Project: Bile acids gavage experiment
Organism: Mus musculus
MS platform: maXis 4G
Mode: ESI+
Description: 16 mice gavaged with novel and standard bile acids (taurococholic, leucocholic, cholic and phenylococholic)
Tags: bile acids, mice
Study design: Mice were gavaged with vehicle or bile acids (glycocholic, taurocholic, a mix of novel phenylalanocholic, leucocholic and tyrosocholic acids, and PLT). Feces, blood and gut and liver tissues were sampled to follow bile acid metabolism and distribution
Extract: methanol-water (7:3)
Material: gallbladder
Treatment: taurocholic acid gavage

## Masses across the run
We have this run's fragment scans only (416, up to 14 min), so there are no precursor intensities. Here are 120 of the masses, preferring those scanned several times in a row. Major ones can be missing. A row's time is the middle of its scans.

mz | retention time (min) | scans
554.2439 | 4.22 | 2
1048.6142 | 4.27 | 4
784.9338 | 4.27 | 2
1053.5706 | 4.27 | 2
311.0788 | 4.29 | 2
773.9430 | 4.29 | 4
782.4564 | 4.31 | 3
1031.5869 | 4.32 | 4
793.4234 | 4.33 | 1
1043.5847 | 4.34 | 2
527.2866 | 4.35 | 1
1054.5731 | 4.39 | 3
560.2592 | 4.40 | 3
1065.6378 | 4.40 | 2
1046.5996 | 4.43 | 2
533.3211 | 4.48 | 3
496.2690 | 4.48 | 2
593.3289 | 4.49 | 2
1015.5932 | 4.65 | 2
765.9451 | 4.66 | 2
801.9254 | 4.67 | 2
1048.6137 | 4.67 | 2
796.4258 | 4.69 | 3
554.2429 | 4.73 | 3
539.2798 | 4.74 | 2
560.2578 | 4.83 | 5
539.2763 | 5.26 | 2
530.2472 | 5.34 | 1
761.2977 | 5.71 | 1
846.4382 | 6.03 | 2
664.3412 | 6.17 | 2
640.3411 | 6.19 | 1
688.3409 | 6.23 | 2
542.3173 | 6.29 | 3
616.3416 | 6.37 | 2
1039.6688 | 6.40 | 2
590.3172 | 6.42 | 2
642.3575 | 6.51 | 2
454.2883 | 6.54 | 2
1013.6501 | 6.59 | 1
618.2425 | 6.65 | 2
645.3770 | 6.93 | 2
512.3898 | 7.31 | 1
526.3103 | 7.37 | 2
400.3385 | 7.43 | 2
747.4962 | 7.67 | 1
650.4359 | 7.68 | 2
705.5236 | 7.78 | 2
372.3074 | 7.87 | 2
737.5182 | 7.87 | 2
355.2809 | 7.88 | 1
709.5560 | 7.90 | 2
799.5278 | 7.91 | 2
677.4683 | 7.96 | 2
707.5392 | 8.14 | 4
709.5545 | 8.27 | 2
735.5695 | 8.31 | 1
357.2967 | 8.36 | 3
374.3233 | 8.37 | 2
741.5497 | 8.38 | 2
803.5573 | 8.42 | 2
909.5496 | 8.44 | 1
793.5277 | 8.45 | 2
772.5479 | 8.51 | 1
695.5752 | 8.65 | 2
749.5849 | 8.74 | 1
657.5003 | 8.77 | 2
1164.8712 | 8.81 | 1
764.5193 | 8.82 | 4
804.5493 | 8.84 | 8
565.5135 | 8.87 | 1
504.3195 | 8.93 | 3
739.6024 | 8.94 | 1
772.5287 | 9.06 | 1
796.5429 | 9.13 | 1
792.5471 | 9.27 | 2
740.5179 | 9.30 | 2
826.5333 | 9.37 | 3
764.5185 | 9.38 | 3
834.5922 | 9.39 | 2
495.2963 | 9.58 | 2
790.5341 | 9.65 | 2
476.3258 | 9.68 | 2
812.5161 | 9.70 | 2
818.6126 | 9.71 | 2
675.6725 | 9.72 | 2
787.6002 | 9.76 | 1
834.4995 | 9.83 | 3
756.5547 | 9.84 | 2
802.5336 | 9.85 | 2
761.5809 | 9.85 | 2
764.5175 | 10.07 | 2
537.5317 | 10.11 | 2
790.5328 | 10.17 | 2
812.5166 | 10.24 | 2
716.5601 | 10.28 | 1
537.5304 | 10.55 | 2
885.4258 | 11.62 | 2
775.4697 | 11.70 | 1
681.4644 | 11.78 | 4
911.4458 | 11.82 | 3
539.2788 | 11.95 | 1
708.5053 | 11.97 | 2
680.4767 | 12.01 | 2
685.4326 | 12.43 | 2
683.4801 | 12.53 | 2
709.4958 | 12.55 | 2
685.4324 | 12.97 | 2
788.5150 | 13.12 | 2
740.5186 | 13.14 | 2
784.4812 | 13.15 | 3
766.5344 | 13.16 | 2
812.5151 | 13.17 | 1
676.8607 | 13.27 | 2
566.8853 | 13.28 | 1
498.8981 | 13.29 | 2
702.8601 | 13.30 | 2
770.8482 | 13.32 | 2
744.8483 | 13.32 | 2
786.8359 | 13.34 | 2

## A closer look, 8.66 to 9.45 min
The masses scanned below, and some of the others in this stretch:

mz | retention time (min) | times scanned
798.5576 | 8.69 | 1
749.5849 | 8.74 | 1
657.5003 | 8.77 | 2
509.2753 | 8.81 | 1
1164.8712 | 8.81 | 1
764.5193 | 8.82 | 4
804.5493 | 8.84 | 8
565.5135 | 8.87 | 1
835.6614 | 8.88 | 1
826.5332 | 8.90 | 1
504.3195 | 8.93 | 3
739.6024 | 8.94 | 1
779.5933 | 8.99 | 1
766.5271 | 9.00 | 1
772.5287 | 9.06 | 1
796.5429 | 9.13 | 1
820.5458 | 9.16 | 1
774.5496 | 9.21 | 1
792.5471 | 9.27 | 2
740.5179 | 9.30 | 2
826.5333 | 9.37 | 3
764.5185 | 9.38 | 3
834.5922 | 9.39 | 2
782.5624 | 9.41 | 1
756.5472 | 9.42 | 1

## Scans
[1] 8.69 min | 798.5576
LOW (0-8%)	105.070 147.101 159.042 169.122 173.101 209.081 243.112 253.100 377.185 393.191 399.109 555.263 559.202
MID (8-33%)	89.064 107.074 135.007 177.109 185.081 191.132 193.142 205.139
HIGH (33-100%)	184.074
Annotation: Likely formula C44H80NO9P ([M+H]+, ion C44H81NO9P+). Estimated probability 0.76.
Assigned peaks:
  377.185: C21H30O4P+
  209.081: C11H13O4+
  185.081: C9H13O4+
  184.074: C5H15NO4P+
  169.122: C10H17O2+
  159.042: C3H12O5P+
  147.101: C7H15O3+
  105.070: C8H9+

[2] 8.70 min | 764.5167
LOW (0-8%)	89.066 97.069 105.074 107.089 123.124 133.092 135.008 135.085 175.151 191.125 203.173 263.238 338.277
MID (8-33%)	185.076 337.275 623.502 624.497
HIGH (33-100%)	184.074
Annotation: Ion formula C43H75NO8P+; adduct and structure open. Estimated probability 0.95. Likely class: Glycerophospholipids. This scan alone may not settle the call.
Assigned peaks:
  337.275: C21H37O3+
  184.074: C5H15NO4P+

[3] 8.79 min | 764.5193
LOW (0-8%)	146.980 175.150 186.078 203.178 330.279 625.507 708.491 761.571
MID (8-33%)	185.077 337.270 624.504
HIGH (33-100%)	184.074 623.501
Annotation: Ion formula C43H75NO8P+; adduct and structure open. Estimated probability 0.99. Likely class: Glycerophospholipids.
Assigned peaks:
  184.074: C5H15NO4P+

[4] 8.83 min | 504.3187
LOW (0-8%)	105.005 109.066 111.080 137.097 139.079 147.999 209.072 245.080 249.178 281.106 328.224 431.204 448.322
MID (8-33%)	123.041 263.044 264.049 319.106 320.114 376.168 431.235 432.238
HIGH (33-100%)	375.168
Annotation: Ion formula probably C31H42N3O3+. Estimated probability 0.78.
Assigned peaks:
  448.322: C30H42NO2+ (loss of CN2O)
  431.235: C27H31N2O3+ (loss of C4H11N)
  376.168: C22H22N3O3+
  375.168: C23H23N2O3+
  319.106: C19H15N2O3+
  209.072: C13H9N2O+
  137.097: C9H13O+
  111.080: C7H11O+
  109.066: C7H9O+

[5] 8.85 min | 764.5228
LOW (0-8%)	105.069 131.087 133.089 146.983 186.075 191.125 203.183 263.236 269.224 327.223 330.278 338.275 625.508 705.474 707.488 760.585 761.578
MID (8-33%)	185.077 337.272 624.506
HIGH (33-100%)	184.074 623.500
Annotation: Ion formula C43H75NO8P+; adduct and structure open. Estimated probability 1.00. Likely class: Glycerophospholipids.
Assigned peaks:
  337.272: C21H37O3+
  330.278: C22H36NO+

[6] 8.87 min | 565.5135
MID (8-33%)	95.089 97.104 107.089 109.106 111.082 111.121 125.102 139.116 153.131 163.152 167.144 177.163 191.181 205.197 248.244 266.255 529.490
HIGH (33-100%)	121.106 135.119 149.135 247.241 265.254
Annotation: Ion formula probably C36H69O4+. This scan alone may not settle the call. Much of the strong signal is not assigned to this ion.

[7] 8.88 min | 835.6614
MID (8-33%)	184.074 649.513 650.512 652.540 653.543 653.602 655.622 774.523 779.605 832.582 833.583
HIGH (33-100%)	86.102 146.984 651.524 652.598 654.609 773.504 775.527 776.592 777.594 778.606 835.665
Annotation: Probably SM 42:2;O2, C47H93N2O6P, as [M+Na]+. Estimated probability 0.76.
Assigned peaks:
  835.665: C47H93N2NaO6P+ precursor
  779.605: C43H85N2NaO6P+ (loss of C4H8)
  778.606: C44H86NNaO6P+ (loss of C3H7N)
  777.594: C43H83N2NaO6P+ (loss of C4H10)
  776.592: C44H84NNaO6P+ (loss of C3H9N)
  146.984: C4H4O4P+

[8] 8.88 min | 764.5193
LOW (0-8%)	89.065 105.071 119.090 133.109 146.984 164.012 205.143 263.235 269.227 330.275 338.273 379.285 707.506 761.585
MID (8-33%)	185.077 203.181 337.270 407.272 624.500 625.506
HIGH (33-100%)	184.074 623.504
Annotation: Ion formula C43H75NO8P+; adduct and structure open. Estimated probability 1.00. Likely class: Glycerophospholipids.
Assigned peaks:
  707.506: C41H72O7P+ (loss of C2H3NO)
  623.504: C41H67O4+
  379.285: C23H39O4+
  269.227: C20H29+
  203.181: C15H23+
  184.074: C5H15NO4P+
  146.984: C4H4O4P+

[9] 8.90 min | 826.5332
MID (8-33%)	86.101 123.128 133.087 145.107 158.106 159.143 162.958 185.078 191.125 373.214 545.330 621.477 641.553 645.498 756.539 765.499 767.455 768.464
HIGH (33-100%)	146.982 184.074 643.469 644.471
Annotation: Probably PC 40:10, C48H76NO8P, as [M+H]+. This scan alone may not settle the call. Estimated probability 0.71.
Assigned peaks:
  768.464: C44H67NO8P+ (loss of C4H10)
  641.553: C42H73O4+
  545.330: C35H45O5+
  184.074: C5H15NO4P+

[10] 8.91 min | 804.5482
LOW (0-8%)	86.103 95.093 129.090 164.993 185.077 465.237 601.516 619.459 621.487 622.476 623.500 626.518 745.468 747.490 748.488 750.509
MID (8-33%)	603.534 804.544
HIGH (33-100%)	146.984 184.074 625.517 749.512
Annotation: Likely formula C46H78NO8P ([M+H]+, ion C46H79NO8P+). This scan alone may not settle the call. Estimated probability 0.90.
Assigned peaks:
  750.509: C42H73NO8P+ (loss of C4H6)
  749.512: C43H74O8P+ (loss of C3H5N)
  748.488: C42H71NO8P+ (loss of C4H8)
  747.490: C43H72O8P+ (loss of C3H7N)
  603.534: C39H71O4+
  184.074: C5H15NO4P+
  146.984: C4H4O4P+

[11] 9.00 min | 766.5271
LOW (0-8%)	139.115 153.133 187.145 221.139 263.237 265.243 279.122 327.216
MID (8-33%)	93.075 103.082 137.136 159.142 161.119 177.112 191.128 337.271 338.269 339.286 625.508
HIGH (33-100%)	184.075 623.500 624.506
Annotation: Ion formula C43H77NO8P+; adduct and structure open. Estimated probability 0.92. Likely class: Glycerophospholipids. This scan alone may not settle the call.
Assigned peaks:
  338.269: C20H36NO3+
  337.271: C21H37O3+
  327.216: C18H31O5+
  279.122: C15H19O5+
  263.237: C18H31O+
  191.128: C9H19O4+
  161.119: C8H17O3+

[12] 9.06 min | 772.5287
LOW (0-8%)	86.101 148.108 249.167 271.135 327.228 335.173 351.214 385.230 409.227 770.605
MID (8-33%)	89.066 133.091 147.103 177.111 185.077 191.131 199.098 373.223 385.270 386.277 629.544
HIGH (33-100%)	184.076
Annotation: Ion formula probably C45H75NO7P+.
Assigned peaks:
  385.270: C18H42O6P+
  327.228: C15H36O5P+
  199.098: C10H15O4+
  184.076: C12H10NO+
  147.103: C7H15O3+

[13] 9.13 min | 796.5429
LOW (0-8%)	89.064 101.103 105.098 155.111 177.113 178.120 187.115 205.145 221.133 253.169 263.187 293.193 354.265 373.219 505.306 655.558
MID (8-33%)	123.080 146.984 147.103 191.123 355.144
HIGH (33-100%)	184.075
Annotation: Likely formula C44H78NO9P ([M+H]+, ion C44H79NO9P+). Estimated probability 0.76. Likely class: Glycerophospholipids.
Assigned peaks:
  505.306: C29H46O5P+
  373.219: C26H29O2+
  355.144: C21H24O3P+
  354.265: C20H36NO4+
  293.193: C21H25O+
  263.187: C13H27O5+
  221.133: C17H17+
  205.145: C10H21O4+
  147.103: C7H15O3+
  146.984: C4H4O4P+
  123.080: C8H11O+

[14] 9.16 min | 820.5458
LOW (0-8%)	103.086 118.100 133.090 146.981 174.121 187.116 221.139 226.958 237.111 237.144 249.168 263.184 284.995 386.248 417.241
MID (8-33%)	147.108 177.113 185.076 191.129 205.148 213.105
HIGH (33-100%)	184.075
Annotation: Probably PC 38:7;O, C46H78NO9P, as [M+H]+. Estimated probability 0.76.
Assigned peaks:
  263.184: C13H27O5+
  249.168: C12H25O5+
  237.111: C13H17O4+
  226.958: C4H4O9P+
  191.129: C9H19O4+

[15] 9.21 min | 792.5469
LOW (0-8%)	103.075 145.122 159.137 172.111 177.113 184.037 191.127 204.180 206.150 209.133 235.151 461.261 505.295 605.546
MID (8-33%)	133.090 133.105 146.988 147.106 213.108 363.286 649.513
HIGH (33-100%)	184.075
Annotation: Ion formula probably C45H79NO8P+. Estimated probability 0.76. Likely class: Glycerophospholipids.
Assigned peaks:
  505.295: C25H46O8P+
  209.133: C16H17+
  191.127: C9H19O4+
  184.037: C4H11NO5P+
  172.111: C12H14N+
  159.137: C9H19O2+
  145.122: C8H17O2+
  103.075: C5H11O2+

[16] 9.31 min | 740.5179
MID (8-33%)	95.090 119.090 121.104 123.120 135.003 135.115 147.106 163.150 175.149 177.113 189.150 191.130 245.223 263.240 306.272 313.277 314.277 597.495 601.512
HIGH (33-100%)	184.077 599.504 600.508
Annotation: Ion formula C41H75NO8P+; adduct and structure open. Estimated probability 0.99. Likely class: Glycerophospholipids.
Assigned peaks:
  599.504: C39H67O4+
  263.240: C18H31O+
  189.150: C10H21O3+
  184.077: C12H10NO+
  175.149: C13H19+
  163.150: C12H19+

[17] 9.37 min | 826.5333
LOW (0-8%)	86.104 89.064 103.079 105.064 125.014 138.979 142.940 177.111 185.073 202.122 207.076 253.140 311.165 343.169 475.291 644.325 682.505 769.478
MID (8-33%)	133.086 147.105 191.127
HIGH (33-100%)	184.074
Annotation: Level 3: PC 40:10 | C48H76NO8P | [M+H]+.
Assigned peaks:
  769.478: C45H70O8P+ (loss of C3H7N)
  202.122: C13H16NO+
  191.127: C9H19O4+
  184.074: C5H15NO4P+
  138.979: C2H4O5P+

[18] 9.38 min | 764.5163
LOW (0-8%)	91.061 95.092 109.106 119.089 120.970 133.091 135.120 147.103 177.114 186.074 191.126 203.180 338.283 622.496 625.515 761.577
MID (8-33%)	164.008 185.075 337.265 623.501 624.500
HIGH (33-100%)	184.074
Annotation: Ion formula probably C43H75NO8P+. Estimated probability 0.90. Likely class: Glycerophospholipids.
Assigned peaks:
  622.496: C37H69NO4P+
  203.180: C15H23+
  184.074: C5H15NO4P+
  147.103: C7H15O3+
  120.970: C2H2O4P+

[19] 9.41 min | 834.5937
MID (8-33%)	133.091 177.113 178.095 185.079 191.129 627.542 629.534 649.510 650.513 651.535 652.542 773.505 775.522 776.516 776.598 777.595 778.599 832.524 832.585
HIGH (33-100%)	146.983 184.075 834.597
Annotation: Ion formula probably C48H85NO8P+. Estimated probability 0.66.
Assigned peaks:
  834.597: C48H85NO8P+ precursor
  775.522: C45H76O8P+ (loss of C3H9N)
  191.129: C9H19O4+
  146.983: C4H4O4P+

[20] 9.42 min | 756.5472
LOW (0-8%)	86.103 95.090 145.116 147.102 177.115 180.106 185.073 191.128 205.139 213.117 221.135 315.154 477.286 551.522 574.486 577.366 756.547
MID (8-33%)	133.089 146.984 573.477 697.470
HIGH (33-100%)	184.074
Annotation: Probably PC 34:3, C42H78NO8P, as [M+H]+. Estimated probability 0.76.
Assigned peaks:
  756.547: C42H79NO8P+ precursor
  574.486: C36H64NO4+
  551.522: C39H67O+
  191.128: C9H19O4+
  184.074: C5H15NO4P+
  147.102: C7H15O3+
  146.984: C4H4O4P+

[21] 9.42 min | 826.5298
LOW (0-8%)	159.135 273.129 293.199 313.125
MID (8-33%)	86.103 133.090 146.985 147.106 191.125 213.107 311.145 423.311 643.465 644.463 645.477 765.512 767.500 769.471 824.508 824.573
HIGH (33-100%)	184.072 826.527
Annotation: Ion formula probably C48H77NO8P+. Estimated probability 0.64.
Assigned peaks:
  767.500: C46H72O7P+ (loss of C2H5NO)
  423.311: C25H43O5+
  313.125: C22H17O2+
  311.145: C23H19O+
  273.129: C20H17O+
  184.072: C5H15NO4P+
  146.985: C4H4O4P+

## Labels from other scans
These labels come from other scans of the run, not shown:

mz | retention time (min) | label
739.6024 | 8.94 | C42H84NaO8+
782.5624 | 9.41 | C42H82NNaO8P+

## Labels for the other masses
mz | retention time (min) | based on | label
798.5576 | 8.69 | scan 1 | probably C44H80NO9P [M+H]+
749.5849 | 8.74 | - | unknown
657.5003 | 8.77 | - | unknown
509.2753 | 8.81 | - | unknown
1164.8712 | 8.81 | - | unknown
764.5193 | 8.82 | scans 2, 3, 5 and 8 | probably C43H75NO8P+
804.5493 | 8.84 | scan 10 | probably C46H78NO8P [M+H]+
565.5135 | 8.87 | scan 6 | tentatively C36H69O4+ (the spectrum may be mixed)
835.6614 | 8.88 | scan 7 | likely SM 42:2;O2, C47H93N2O6P [M+Na]+
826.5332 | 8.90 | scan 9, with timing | likely PC 40:10, C48H76NO8P [M+H]+, though it may just be [M+Na]+ of the molecule that gives 804.5493 (C46H78NO8P)
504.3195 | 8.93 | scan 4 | tentatively C31H42N3O3+
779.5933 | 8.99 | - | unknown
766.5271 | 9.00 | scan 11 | probably C43H77NO8P+
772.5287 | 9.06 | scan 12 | tentatively C45H75NO7P+
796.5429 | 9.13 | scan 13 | probably C44H78NO9P [M+H]+
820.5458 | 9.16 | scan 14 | likely PC 38:7;O, C46H78NO9P [M+H]+
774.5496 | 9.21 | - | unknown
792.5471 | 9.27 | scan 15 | tentatively C45H79NO8P+
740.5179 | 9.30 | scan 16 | C41H75NO8P+
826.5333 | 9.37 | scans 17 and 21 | PC 40:10, C48H76NO8P [M+H]+
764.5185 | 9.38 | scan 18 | tentatively C43H75NO8P+
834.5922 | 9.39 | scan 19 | tentatively C48H85NO8P+
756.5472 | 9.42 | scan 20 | likely PC 34:3, C42H78NO8P [M+H]+